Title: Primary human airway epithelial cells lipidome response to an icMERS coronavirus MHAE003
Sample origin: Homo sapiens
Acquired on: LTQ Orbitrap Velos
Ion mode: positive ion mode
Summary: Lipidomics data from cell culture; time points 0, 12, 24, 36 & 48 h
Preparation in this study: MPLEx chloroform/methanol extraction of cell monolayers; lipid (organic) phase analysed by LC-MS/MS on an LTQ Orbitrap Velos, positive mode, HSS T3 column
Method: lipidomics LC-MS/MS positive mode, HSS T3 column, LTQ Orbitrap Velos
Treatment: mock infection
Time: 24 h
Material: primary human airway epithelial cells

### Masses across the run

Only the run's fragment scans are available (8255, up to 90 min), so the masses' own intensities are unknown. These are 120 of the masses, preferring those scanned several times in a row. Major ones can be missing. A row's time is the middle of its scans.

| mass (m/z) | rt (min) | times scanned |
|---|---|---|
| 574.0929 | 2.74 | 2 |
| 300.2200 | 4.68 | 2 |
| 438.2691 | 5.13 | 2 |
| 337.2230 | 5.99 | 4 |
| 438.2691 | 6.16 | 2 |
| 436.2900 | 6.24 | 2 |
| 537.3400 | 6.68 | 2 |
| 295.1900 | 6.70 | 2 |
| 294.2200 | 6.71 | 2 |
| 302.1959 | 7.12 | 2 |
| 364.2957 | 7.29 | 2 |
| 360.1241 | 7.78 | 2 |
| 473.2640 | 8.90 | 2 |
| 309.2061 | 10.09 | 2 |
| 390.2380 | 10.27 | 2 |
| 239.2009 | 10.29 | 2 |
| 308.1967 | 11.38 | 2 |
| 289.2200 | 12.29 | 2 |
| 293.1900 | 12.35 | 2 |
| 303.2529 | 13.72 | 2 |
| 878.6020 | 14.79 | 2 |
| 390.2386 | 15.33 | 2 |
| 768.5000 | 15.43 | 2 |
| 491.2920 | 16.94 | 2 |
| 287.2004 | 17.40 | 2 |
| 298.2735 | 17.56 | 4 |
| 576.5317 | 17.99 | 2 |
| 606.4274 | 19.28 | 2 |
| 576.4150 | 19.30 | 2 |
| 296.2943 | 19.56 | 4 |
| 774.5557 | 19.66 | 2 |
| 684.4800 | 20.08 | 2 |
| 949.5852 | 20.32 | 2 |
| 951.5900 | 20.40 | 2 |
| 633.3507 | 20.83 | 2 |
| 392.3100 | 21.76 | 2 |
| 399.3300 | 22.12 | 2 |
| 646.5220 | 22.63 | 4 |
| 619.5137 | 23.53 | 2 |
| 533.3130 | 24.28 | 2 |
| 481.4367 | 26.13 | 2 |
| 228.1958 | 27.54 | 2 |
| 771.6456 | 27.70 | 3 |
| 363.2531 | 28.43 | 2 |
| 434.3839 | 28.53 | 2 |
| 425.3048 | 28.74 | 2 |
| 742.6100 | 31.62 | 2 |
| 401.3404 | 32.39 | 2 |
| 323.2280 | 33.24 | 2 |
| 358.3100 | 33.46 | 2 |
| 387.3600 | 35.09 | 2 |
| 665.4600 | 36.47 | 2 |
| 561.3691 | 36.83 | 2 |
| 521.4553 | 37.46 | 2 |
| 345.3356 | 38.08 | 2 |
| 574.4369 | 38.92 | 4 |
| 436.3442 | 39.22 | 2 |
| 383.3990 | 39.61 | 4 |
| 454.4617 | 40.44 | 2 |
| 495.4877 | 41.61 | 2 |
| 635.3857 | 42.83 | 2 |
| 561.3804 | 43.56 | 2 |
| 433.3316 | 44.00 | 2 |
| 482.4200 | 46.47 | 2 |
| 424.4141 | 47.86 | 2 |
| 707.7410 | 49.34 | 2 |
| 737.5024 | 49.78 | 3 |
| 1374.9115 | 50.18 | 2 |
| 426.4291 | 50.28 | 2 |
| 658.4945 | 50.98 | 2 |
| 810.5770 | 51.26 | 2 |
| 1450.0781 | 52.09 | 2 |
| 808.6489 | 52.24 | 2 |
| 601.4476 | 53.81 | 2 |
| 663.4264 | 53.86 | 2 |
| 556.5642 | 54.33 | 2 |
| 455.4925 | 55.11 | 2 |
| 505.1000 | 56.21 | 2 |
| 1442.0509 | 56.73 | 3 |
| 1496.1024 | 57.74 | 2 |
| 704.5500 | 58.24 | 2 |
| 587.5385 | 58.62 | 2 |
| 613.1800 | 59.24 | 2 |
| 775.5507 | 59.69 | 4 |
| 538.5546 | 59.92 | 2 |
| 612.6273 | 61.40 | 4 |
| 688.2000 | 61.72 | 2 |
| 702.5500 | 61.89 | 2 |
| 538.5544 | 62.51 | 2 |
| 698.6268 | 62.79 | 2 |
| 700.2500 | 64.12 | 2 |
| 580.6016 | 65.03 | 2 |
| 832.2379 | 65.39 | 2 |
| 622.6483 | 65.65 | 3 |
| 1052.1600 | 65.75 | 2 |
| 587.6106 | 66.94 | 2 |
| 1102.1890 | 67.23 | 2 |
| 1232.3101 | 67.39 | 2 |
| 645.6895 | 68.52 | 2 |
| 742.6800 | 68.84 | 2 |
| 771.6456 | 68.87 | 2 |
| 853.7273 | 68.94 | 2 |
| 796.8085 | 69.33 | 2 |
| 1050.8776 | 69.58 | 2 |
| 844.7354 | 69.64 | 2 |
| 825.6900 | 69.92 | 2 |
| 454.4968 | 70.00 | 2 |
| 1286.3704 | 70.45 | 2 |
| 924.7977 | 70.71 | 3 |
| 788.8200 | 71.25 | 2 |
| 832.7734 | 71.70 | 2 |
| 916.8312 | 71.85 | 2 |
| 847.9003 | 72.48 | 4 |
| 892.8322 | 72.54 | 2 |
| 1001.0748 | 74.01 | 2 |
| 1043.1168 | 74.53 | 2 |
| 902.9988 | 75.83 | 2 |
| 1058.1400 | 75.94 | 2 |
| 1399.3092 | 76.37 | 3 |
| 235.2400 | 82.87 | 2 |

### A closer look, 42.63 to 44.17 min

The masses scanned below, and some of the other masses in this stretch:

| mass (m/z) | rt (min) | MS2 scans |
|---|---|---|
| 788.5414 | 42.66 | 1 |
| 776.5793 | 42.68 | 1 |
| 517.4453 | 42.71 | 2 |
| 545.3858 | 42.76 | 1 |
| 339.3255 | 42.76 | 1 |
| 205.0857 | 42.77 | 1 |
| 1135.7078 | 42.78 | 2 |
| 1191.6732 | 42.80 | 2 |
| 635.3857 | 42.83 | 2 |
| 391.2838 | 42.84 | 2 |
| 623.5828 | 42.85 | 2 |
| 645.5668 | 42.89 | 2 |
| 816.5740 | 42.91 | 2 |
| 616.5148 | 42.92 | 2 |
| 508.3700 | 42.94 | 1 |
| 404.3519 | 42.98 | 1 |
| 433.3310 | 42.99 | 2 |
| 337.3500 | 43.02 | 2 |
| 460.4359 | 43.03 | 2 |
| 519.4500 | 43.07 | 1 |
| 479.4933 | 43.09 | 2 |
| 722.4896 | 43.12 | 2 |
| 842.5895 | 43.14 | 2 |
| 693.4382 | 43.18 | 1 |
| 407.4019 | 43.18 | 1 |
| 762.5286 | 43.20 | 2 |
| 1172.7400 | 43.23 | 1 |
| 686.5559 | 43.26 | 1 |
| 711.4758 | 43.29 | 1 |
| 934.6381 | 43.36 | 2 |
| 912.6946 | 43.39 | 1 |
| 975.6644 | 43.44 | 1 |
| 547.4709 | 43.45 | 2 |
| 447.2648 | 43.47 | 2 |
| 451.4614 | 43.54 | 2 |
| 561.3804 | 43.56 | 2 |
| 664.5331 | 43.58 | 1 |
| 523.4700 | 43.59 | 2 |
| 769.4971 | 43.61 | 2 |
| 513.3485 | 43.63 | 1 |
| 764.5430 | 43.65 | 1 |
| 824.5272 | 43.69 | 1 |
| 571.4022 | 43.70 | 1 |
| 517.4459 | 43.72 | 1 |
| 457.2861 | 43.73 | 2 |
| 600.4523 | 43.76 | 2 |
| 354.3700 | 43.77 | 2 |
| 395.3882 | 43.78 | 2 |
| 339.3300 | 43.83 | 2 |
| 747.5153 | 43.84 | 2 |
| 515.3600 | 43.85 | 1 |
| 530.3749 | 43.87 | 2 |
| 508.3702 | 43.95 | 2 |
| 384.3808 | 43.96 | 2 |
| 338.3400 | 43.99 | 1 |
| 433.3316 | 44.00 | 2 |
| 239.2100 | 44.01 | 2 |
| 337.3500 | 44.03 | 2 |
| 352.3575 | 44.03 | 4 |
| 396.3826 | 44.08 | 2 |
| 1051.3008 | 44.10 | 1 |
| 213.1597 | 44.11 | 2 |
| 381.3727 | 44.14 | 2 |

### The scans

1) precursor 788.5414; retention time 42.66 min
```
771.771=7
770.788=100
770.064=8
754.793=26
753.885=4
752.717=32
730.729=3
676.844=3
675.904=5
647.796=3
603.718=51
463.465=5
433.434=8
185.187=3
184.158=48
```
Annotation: Tentative composition C42H79NO10P+. A better scan would help confirm this. Some main peaks are unassigned, so the spectrum may be mixed.

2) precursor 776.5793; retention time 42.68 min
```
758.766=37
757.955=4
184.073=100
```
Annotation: Tentative composition C42H83NO9P+. Class: Glycerophospholipids.
Assigned peaks:
184.073: C5H15NO4P+

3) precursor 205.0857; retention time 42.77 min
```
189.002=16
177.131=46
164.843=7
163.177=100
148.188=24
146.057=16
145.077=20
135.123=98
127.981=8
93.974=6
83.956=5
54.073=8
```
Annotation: Tentative composition C12H13O3+. A better scan would help confirm this. Some main peaks are unassigned, so the spectrum may be mixed.

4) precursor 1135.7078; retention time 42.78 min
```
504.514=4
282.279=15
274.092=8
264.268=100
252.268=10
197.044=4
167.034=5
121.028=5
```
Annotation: [M+H-H2O]+ of C57H104N2O21; a weak lead is GM3 d18:1/16:0, CCCCCCCCCCCCCC=CC(O)C(COC1OC(CO)C(OC2OC(CO)C(O)C(OC3(C(=O)O)CC(O)C(NC(C)=O)C(C(O)C(O)CO)O3)C2O)C(O)C1O)NC(=O)CCCCCCCCCCCCCCC or something close to it. Class: Sphingolipids.
Candidates for C57H104N2O21 [M+H-H2O]+, with the chance of each:
GM3 d18:1/16:0, CCCCCCCCCCCCCC=CC(O)C(COC1OC(CO)C(OC2OC(CO)C(O)C(OC3(C(=O)O)CC(O)C(NC(C)=O)C(C(O)C(O)CO)O3)C2O)C(O)C1O)NC(=O)CCCCCCCCCCCCCCC (0.30)
not listed (0.70)
Assigned peaks:
121.028: C7H5O2+
167.034: C8H7O4+
252.268: C17H34N+
264.268: C18H34N+
274.092: C11H16NO7+
282.279: C18H36NO+
504.514: C34H66NO+

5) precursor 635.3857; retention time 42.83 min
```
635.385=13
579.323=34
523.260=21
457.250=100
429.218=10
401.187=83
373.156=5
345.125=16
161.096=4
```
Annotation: Neutral losses: C4H8 to 579.323. Tentative formulas, best first: C39H56O5P+, score 0.12.

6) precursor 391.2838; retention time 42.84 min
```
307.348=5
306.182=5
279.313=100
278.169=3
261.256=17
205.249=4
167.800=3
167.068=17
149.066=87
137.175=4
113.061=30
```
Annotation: Tentative composition C24H39O4+. Some main peaks are unassigned, so the spectrum may be mixed.

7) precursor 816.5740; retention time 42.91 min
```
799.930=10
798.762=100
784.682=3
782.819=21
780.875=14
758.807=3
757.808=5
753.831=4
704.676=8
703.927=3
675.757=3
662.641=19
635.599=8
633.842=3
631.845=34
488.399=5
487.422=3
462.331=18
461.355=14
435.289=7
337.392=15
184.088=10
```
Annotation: Tentative composition C44H83NO10P+. A better scan would help confirm this. Some main peaks are unassigned, so the spectrum may be mixed.

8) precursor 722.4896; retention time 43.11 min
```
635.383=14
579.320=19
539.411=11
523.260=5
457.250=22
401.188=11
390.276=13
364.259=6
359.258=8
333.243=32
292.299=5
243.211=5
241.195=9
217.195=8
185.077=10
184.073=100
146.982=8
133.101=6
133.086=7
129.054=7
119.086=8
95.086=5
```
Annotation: Low-mass fragments fit 133.101 C10H13+, 119.086 C9H11+.

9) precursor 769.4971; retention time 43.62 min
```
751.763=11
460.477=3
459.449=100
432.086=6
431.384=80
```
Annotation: Tentative composition C40H75NaO10P+. This ion alone may not settle the call.

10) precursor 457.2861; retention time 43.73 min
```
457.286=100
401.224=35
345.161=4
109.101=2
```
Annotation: Tentative composition C28H42O3P+.
Candidates for C28H41O3P [M+H]+, with the chance of each:
CC(C)(C)c1cc(C(C)(C)C)c2op(O)oc3c(C(C)(C)C)cc(C(C)(C)C)cc3c2c1 (0.27)
not listed (0.73)
Assigned peaks:
109.101: C8H13+
345.161: C20H26O3P+
401.224: C24H34O3P+ (loss of C4H8)
457.286: C28H42O3P+ (precursor)

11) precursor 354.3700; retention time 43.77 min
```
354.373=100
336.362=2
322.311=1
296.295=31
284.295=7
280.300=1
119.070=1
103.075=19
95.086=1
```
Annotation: Tentative composition C23H48NO+.
Assigned peaks:
280.300: C19H38N+ (loss of C4H10O)
284.295: C18H38NO+ (loss of C5H10)
296.295: C19H38NO+ (loss of C4H10)
336.362: C23H46N+ (loss of H2O)
354.373: C23H48NO+ (precursor)

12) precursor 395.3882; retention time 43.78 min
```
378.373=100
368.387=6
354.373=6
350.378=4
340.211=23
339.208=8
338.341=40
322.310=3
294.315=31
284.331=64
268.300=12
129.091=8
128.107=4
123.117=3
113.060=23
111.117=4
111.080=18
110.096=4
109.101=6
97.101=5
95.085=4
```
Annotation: Low-mass fragments fit 109.101 C8H13+, 97.101 C7H13+.

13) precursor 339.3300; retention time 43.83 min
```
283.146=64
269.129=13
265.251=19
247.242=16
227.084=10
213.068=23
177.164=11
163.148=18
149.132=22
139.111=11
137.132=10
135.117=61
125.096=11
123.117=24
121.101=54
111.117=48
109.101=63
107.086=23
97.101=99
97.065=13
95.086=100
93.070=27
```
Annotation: Low-mass fragments fit 137.132 C10H17+, 135.117 C10H15+, 123.117 C9H15+, 121.101 C9H13+, 111.117 C8H15+, 109.101 C8H13+, 107.086 C8H11+, 97.101 C7H13+, 95.086 C7H11+, 93.070 C7H9+.

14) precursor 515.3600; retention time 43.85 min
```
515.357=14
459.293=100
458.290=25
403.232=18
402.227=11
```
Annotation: Tentative formulas, best first: C28H51O8+, score 0.11.

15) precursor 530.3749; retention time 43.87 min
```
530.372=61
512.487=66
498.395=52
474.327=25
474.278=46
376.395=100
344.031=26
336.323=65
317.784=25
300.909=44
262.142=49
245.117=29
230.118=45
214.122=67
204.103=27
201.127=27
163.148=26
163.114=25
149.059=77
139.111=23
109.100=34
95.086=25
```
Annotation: Low-mass fragments fit 163.148 C12H19+, 109.100 C8H13+, 95.086 C7H11+.

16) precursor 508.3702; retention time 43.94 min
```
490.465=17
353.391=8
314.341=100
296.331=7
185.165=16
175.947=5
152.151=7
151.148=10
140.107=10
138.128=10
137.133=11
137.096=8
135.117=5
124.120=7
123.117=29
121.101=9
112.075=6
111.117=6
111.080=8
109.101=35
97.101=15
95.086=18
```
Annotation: Low-mass fragments fit 151.148 C11H19+, 140.107 C8H14NO+, 138.128 C9H16N+, 137.133 C10H17+, 135.117 C10H15+, 123.117 C9H15+, 121.101 C9H13+, 111.117 C8H15+, 109.101 C8H13+, 97.101 C7H13+, 95.086 C7H11+.

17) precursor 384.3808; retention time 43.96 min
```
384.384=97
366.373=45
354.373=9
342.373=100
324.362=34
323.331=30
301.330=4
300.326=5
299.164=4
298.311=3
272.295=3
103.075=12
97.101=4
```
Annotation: Tentative composition C24H50NO2+.
Assigned peaks:
103.075: C5H11O2+
300.326: C19H42NO+ (loss of C5H8O)
323.331: C22H43O+ (loss of C2H7NO)
324.362: C22H46N+ (loss of C2H4O2)
342.373: C22H48NO+ (loss of C2H2O)
354.373: C23H48NO+ (loss of CH2O)
366.373: C24H48NO+ (loss of H2O)
384.384: C24H50NO2+ (precursor)

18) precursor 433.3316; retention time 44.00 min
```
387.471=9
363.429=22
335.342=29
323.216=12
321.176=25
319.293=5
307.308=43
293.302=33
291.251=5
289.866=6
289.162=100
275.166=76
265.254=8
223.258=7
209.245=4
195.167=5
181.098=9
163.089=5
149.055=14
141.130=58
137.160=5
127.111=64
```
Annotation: Tentative composition C27H45O4+. Some main peaks are unassigned, so the spectrum may be mixed.

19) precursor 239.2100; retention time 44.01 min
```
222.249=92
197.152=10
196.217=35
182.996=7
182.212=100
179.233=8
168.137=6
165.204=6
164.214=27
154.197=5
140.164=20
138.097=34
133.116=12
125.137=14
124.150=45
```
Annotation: Ion formula C14H27N2O+; adduct and structure open. A better scan would help confirm this. Some main peaks are unassigned, so the spectrum may be mixed.

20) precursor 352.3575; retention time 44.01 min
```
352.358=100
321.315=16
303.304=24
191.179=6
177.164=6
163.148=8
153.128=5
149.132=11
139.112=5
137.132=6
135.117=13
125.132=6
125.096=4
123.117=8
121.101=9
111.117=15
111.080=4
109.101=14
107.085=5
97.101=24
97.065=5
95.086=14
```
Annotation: Ion formula C23H46NO+; adduct and structure open.
Assigned peaks:
95.086: C7H11+
97.065: C6H9O+
97.101: C7H13+
107.085: C8H11+
109.101: C8H13+
111.080: C7H11O+
111.117: C8H15+
121.101: C9H13+
123.117: C9H15+
125.096: C8H13O+
125.132: C9H17+
135.117: C10H15+
137.132: C10H17+
139.112: C9H15O+
149.132: C11H17+
153.128: C10H17O+
163.148: C12H19+
177.164: C13H21+
191.179: C14H23+
303.304: C22H39+
321.315: C22H41O+ (loss of CH5N)
352.358: C23H46NO+ (precursor)

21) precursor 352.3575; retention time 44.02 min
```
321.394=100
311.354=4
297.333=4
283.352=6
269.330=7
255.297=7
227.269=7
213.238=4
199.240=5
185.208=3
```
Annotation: Ion formula C23H46NO+; adduct and structure open. A better scan would help confirm this. Some main peaks are unassigned, so the spectrum may be mixed.

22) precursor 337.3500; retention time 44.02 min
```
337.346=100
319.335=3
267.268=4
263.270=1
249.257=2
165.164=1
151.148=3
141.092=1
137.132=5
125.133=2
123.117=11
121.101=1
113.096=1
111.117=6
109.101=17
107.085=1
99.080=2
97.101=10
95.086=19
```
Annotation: Low-mass fragments fit 137.132 C10H17+, 125.133 C9H17+, 123.117 C9H15+, 121.101 C9H13+, 111.117 C8H15+, 109.101 C8H13+, 97.101 C7H13+, 95.086 C7H11+.

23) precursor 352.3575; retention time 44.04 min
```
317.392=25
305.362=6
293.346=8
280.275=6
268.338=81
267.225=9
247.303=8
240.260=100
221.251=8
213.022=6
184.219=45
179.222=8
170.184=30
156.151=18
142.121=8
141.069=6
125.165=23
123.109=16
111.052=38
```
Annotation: Ion formula C23H46NO+; adduct and structure open. A better scan would help confirm this. Some main peaks are unassigned, so the spectrum may be mixed.

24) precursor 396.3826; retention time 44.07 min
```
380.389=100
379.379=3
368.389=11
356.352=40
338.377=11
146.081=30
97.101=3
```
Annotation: Tentative composition C25H50NO2+. A better scan would help confirm this.

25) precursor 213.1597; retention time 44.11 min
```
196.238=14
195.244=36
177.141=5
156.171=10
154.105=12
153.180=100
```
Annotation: Tentative composition C11H21N2O2+. A better scan would help confirm this. Some main peaks are unassigned, so the spectrum may be mixed.

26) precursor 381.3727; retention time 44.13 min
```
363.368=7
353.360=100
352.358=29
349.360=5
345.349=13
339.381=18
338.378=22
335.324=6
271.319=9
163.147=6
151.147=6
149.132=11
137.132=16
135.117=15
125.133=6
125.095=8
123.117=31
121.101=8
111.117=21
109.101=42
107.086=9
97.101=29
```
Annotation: Low-mass fragments fit 163.147 C12H19+, 149.132 C11H17+, 137.132 C10H17+, 135.117 C10H15+, 125.133 C9H17+, 123.117 C9H15+, 121.101 C9H13+, 111.117 C8H15+, 109.101 C8H13+, 107.086 C8H11+, 97.101 C7H13+.

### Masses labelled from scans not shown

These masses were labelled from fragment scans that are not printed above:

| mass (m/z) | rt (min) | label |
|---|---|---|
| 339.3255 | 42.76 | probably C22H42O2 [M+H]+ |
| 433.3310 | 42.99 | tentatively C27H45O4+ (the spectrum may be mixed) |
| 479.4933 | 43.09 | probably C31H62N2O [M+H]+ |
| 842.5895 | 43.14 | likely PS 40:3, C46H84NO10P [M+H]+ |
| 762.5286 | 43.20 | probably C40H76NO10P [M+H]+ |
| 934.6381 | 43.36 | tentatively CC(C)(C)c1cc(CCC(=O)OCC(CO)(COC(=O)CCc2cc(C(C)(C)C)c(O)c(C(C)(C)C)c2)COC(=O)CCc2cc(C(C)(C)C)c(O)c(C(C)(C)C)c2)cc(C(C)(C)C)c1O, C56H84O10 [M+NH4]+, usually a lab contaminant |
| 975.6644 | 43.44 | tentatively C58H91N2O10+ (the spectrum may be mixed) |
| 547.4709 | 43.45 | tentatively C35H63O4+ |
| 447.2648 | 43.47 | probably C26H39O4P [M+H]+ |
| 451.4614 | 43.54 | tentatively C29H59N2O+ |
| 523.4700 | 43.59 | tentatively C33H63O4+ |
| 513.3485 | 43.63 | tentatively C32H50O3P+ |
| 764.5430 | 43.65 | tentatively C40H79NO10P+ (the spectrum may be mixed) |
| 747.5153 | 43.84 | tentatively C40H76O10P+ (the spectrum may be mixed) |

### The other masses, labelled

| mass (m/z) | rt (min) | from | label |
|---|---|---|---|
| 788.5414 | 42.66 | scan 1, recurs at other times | tentatively C42H79NO10P+ (the spectrum may be mixed) (perhaps background, or a peak's tail) |
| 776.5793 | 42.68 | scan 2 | tentatively C42H83NO9P+ |
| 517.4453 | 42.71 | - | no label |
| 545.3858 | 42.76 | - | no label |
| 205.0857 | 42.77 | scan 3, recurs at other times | tentatively C12H13O3+ (the spectrum may be mixed) (perhaps background, or a peak's tail) |
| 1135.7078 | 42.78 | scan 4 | tentatively GM3 d18:1/16:0 or an isomer, C57H104N2O21 [M+H-H2O]+ |
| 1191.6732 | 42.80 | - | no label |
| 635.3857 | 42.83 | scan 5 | no label |
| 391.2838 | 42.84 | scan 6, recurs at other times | tentatively C24H39O4+ (the spectrum may be mixed) (perhaps background, or a peak's tail) |
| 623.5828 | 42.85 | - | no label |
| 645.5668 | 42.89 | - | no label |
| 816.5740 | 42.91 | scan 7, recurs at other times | tentatively C44H83NO10P+ (the spectrum may be mixed) (perhaps background, or a peak's tail) |
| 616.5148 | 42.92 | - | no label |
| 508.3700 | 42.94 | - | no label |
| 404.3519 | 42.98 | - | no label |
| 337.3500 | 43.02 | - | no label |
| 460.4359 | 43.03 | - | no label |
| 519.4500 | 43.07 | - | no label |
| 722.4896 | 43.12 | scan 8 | no label |
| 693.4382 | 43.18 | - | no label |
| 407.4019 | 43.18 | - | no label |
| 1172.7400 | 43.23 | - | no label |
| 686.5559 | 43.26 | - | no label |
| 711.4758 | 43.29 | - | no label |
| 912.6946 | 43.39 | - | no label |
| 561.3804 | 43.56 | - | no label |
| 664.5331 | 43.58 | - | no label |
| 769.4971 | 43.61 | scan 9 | tentatively C40H75NaO10P+ |
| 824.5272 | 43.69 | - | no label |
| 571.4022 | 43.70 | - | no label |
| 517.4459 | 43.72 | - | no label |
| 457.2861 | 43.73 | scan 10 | tentatively C28H42O3P+ |
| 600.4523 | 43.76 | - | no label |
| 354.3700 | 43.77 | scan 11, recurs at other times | tentatively C23H48NO+ (perhaps background, or a peak's tail) |
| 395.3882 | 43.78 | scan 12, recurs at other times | no label (perhaps background, or a peak's tail) |
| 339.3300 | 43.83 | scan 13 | no label |
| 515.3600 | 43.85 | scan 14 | no label |
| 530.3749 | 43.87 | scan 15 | no label |
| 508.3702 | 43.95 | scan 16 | no label |
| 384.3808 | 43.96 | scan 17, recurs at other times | tentatively C24H50NO2+ (perhaps background, or a peak's tail) |
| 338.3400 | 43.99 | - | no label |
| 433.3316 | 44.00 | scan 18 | tentatively C27H45O4+ (the spectrum may be mixed) |
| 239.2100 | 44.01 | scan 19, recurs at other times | probably C14H27N2O+ (the spectrum may be mixed) (perhaps background, or a peak's tail) |
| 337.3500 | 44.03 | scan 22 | no label |
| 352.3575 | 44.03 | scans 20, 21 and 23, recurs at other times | C23H46NO+ (perhaps background, or a peak's tail) |
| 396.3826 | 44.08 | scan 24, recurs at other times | tentatively C25H50NO2+ (perhaps background, or a peak's tail) |
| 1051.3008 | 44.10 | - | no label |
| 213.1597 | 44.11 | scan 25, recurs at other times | tentatively C11H21N2O2+ (the spectrum may be mixed) (perhaps background, or a peak's tail) |
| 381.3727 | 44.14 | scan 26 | no label |